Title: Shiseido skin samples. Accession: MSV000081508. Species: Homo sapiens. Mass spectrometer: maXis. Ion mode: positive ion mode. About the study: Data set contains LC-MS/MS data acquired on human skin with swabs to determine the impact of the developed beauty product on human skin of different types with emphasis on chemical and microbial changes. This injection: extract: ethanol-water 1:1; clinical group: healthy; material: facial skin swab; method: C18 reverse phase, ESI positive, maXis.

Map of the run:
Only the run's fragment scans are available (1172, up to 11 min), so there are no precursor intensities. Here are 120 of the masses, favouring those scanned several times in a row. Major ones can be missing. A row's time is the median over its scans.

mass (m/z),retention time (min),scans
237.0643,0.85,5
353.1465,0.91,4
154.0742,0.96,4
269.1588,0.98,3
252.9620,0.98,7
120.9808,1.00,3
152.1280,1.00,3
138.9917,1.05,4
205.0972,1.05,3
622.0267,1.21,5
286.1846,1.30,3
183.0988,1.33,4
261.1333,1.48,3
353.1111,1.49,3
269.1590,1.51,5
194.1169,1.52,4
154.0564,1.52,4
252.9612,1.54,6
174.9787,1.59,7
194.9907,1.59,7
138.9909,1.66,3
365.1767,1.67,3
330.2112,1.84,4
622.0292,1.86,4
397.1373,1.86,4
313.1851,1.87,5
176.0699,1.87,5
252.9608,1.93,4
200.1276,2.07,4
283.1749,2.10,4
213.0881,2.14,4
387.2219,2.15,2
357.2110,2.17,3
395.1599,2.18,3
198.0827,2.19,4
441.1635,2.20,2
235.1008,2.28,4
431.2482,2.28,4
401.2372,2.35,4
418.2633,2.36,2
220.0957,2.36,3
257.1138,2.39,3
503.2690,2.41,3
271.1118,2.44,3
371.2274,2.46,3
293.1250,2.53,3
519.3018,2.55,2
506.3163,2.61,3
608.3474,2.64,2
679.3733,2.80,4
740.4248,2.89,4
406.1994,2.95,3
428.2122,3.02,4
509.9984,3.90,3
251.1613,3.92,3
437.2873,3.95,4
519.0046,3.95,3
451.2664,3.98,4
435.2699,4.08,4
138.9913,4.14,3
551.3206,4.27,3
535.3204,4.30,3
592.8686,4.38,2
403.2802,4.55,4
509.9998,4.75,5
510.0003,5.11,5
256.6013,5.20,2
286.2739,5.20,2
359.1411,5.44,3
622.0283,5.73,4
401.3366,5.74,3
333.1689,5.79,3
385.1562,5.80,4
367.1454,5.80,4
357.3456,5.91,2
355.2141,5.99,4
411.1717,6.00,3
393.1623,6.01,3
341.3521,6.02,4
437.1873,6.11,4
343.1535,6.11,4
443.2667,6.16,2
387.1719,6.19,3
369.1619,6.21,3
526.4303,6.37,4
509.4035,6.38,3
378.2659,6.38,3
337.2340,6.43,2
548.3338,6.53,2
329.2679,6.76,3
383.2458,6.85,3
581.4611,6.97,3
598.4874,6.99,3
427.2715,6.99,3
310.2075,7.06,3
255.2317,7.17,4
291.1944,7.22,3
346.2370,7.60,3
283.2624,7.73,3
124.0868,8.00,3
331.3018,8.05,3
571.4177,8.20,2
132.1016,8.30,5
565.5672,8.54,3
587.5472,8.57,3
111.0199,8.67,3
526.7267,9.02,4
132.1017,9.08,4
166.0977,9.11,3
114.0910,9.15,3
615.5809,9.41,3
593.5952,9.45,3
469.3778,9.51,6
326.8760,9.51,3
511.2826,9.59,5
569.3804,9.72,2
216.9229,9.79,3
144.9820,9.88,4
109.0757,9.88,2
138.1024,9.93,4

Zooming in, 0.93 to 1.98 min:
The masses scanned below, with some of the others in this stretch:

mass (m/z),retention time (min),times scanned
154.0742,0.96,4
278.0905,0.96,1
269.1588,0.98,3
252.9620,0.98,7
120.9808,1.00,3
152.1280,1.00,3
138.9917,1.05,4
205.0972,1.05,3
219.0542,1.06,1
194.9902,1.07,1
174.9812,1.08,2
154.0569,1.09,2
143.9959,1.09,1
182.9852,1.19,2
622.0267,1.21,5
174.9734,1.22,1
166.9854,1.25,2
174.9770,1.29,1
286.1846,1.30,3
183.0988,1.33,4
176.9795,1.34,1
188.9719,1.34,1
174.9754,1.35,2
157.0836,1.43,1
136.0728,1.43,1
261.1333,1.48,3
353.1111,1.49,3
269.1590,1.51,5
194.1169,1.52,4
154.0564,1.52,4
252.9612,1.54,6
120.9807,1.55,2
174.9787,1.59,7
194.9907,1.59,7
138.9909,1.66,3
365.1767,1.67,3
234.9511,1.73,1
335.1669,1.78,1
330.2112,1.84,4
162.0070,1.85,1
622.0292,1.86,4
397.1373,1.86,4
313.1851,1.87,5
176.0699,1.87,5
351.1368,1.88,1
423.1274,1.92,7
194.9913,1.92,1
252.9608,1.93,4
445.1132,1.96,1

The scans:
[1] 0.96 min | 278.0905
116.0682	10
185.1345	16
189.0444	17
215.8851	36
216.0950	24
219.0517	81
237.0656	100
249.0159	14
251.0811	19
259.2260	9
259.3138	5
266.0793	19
Tentative composition C16H12N3O2+. Another ion of the same compound would help confirm this. Some main peaks are unassigned, so the spectrum may be mixed.

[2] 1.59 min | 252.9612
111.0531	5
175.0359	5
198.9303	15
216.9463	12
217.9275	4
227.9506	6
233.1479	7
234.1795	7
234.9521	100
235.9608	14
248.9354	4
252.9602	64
Reads as inorganic or metal-containing ion. Estimated probability 0.80.

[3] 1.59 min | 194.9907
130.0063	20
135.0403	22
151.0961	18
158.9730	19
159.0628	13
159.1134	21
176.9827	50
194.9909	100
Ion formula C6H4NaO6+; adduct and structure open. This scan alone may not settle the call.

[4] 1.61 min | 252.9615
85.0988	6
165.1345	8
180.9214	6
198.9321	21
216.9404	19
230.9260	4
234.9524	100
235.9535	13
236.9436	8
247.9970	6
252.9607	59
Reads as inorganic or metal-containing ion. Estimated probability 0.80.

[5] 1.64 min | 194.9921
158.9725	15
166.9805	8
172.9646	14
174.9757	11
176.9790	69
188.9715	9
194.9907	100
Ion formula C6H4NaO6+; adduct and structure open. This scan alone may not settle the call. Estimated probability 0.96.
Structure candidates for C6H4O6 [M+Na]+, most likely first: Tetrahydroxyquinone, O=C1C(O)=C(O)C(=O)C(O)=C1O 0.13; 3,5-dihydroxy-4-oxo-4H-pyran-2-carboxylic acid, O=C(O)c1occ(O)c(=O)c1O 0.08; not listed 0.79

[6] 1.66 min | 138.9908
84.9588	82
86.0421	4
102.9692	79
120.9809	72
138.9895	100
Reads as calcium adduct ion (CaCH7O5+). Estimated probability 0.79.

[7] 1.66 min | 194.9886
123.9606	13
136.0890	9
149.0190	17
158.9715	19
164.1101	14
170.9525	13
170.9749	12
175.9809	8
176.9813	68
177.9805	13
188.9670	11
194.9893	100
Ion formula C6H4NaO6+; adduct and structure open. This scan alone may not settle the call.

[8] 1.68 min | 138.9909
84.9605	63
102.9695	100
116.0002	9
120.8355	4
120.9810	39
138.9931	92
Reads as inorganic or metal-containing ion. Estimated probability 0.80.

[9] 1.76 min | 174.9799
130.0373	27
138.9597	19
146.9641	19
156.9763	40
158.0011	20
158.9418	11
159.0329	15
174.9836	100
Reads as inorganic or metal-containing ion. This scan alone may not settle the call. Estimated probability 0.68.

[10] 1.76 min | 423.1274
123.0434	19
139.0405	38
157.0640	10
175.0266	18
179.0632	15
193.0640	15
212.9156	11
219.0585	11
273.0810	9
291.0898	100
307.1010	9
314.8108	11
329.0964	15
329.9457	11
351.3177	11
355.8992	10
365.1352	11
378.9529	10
Likely formula C20H22O10 ([M+H]+, ion C20H23O10+). Estimated probability 0.80.
Assigned peaks: 123.0434 = C7H7O2+; 139.0405 = C7H7O3+; 157.0640 = C11H9O+; 193.0640 = C14H9O+; 273.0810 = C8H17O10+ (loss of C12H6); 291.0898 = C15H15O6+ (loss of C5H8O4); 307.1010 = C12H19O9+ (loss of C8H4O)
Structure candidates for C20H22O10 [M+H]+, most likely first: Oc1ccc(C2Oc3cc(OC4OCC(O)C(O)C4O)cc(O)c3CC2O)cc1O 0.16; Oc1cc(OC2OCC(O)C(O)C2O)c2c(c1)OC(c1ccc(O)c(O)c1)C(O)C2 0.10; OCC1OC(Oc2cc(O)c3c(c2)OC(c2ccc(O)c(O)c2)C(O)C3)C(O)C1O 0.05; Oc1cc(O)c2c(c1)OC(c1ccc(O)c(O)c1)C(OC1OCC(O)C(O)C1O)C2 0.04; not listed 0.65

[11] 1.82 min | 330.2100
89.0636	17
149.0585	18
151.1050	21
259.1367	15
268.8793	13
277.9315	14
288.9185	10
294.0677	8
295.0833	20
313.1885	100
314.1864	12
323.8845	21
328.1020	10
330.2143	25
Tentative composition C20H28NO3+. This scan alone may not settle the call. Some main peaks are unassigned, so the spectrum may be mixed.

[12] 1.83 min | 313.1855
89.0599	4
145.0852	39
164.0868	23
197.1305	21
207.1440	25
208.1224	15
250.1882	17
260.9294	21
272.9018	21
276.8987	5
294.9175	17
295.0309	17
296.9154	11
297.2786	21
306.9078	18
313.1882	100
Ion formula C13H29O8+; adduct and structure open. This scan alone may not settle the call. Some main peaks are unassigned, so the spectrum may be mixed.

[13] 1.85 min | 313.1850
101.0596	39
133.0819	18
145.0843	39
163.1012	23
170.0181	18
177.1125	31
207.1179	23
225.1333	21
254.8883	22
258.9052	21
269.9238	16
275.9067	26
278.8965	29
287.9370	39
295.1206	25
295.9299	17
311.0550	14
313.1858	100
Ion formula C13H29O8+; adduct and structure open. This scan alone may not settle the call. Some main peaks are unassigned, so the spectrum may be mixed.

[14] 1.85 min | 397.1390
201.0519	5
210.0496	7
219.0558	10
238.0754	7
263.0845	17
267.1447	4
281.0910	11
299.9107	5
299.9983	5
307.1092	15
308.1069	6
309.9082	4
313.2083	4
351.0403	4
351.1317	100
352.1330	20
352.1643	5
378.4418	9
Precursor loses CH2O2 to 351.1317. Candidate ion formulas, none certain: C13H25N4O8S+, score 0.11.

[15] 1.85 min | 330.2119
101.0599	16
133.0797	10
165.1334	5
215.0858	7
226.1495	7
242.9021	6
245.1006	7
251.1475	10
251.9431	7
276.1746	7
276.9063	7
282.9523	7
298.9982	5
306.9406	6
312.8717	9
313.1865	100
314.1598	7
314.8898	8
Tentative composition C13H32NO8+. Another ion of the same compound would help confirm this. Estimated probability 0.89.
Assigned peaks: 101.0599 = C5H9O2+; 251.1475 = C11H23O6+; 313.1865 = C13H29O8+ (loss of NH3)

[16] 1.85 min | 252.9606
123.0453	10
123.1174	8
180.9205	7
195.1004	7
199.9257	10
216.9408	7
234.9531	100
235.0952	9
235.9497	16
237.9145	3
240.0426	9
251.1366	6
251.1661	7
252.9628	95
Reads as inorganic or metal-containing ion. Estimated probability 0.80.

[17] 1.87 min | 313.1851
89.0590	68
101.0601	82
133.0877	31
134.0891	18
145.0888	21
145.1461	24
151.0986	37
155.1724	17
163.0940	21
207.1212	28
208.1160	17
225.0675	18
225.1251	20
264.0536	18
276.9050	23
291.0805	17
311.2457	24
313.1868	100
Ion formula C13H29O8+; adduct and structure open. This scan alone may not settle the call.

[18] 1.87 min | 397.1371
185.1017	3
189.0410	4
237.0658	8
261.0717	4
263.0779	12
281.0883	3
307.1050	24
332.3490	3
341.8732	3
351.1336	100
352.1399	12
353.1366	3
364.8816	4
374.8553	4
Precursor loses CH2O2 to 351.1336. Candidate ion formulas, none certain: C16H21N4O8+, score 0.16.

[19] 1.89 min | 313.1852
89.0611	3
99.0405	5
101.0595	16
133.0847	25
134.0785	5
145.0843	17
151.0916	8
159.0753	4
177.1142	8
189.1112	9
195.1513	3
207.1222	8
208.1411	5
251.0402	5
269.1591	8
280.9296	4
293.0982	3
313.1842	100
Tentatively pentaerythritol ethoxylate (3/4 EO/OH), OCCOCC(COCCO)(COCCO)COCCO (C13H28O8, [M+H]+). This scan alone may not settle the call. Estimated probability 0.59.
Assigned peaks: 89.0611 = C4H9O2+; 101.0595 = C5H9O2+; 133.0847 = C6H13O3+ (loss of C7H16O5); 145.0843 = C7H13O3+; 177.1142 = C8H17O4+ (loss of C5H12O4); 207.1222 = C9H19O5+ (loss of C4H10O3); 269.1591 = C11H25O7+ (loss of C2H4O); 313.1842 = C13H29O8+ precursor
Structure candidates for C13H28O8 [M+H]+, most likely first: pentaerythritol ethoxylate (3/4 EO/OH), OCCOCC(COCCO)(COCCO)COCCO 0.59; not listed 0.41

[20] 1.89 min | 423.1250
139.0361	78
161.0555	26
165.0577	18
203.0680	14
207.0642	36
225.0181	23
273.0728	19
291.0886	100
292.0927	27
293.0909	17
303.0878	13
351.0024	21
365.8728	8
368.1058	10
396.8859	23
Tentatively Oc1ccc(C2Oc3cc(OC4OCC(O)C(O)C4O)cc(O)c3CC2O)cc1O or a related isomer (C20H22O10, [M+H]+).

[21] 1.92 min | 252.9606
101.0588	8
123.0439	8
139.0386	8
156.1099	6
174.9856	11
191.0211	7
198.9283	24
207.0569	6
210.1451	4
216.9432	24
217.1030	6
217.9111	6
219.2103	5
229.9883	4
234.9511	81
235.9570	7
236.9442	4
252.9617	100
Reads as inorganic or metal-containing ion. Estimated probability 0.80.

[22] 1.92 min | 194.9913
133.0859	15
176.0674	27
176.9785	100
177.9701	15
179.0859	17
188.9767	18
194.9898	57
Reads as inorganic or metal-containing ion. Estimated probability 0.80.

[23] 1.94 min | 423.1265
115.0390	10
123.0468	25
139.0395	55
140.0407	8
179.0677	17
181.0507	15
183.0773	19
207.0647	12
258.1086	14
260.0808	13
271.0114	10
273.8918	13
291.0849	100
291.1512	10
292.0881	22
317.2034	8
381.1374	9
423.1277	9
Likely formula C20H22O10 ([M+H]+, ion C20H23O10+). Estimated probability 0.83.
Assigned peaks: 115.0390 = C5H7O3+; 139.0395 = C7H7O3+; 181.0507 = C9H9O4+; 207.0647 = C11H11O4+; 271.0114 = C10H7O9+ (loss of C10H16O); 291.0849 = C15H15O6+ (loss of C5H8O4); 423.1277 = C20H23O10+ precursor
Structure candidates for C20H22O10 [M+H]+, most likely first: Oc1ccc(C2Oc3cc(OC4OCC(O)C(O)C4O)cc(O)c3CC2O)cc1O 0.19; OCC1OC(OC2Cc3c(O)cc(O)cc3OC2c2ccc(O)c(O)c2)C(O)C1O 0.12; OCC1OC(Oc2cc(O)c3c(c2)OC(c2ccc(O)c(O)c2)C(O)C3)C(O)C1O 0.11; Oc1cc(O)c2c(c1)OC(c1ccc(O)c(O)c1)C(OC1OCC(O)C(O)C1O)C2 0.04; not listed 0.54

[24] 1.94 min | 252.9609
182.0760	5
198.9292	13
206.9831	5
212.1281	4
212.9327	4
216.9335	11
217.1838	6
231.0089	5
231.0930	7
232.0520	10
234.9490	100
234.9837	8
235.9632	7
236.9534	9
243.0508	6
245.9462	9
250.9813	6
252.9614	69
Reads as inorganic or metal-containing ion. This scan alone may not settle the call. Estimated probability 0.75.

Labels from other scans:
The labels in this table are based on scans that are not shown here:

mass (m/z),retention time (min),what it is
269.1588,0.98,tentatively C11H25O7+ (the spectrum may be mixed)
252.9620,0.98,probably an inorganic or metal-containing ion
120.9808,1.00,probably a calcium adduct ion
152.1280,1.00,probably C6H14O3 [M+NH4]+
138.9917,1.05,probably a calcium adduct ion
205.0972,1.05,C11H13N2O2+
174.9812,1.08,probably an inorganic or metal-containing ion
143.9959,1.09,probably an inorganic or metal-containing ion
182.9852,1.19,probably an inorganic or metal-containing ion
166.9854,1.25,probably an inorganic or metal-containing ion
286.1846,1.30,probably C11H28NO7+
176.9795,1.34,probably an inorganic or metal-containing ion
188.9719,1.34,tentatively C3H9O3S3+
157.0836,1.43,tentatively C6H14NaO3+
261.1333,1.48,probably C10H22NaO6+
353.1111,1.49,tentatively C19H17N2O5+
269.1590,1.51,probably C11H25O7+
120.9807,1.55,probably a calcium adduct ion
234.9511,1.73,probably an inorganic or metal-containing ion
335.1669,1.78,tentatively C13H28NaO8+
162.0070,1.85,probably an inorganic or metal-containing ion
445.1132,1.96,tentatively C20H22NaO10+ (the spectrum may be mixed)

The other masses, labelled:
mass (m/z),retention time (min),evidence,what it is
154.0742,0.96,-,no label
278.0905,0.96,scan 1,tentatively C16H12N3O2+ (the spectrum may be mixed)
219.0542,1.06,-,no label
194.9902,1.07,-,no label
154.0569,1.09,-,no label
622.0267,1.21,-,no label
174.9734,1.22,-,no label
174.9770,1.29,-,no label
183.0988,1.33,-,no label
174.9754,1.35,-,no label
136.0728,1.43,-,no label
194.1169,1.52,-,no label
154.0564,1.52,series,"likely a PEG-type polymer or detergent, one of a series with steps of C2H4O"
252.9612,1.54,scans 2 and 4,probably an inorganic or metal-containing ion
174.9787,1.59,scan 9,probably an inorganic or metal-containing ion
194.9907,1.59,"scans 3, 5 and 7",probably C6H4NaO6+
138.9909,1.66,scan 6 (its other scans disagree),probably a calcium adduct ion
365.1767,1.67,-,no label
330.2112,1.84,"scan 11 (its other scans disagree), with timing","tentatively C20H28NO3+ (the spectrum may be mixed), though it may just be [M+NH4]+ of the molecule that gives 313.1851 (tentatively pentaerythritol ethoxylate (3/4 EO/OH)), usually a lab contaminant"
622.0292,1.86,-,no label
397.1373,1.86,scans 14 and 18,no label
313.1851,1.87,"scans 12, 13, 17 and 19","tentatively pentaerythritol ethoxylate (3/4 EO/OH), C13H28O8 [M+H]+, usually a lab contaminant"
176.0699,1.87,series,"likely a PEG-type polymer or detergent, one of a series with steps of C2H4O"
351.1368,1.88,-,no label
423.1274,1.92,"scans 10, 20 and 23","tentatively Oc1ccc(C2Oc3cc(OC4OCC(O)C(O)C4O)cc(O)c3CC2O)cc1O or an isomer, C20H22O10 [M+H]+"
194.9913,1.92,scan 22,probably an inorganic or metal-containing ion
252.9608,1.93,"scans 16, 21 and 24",probably an inorganic or metal-containing ion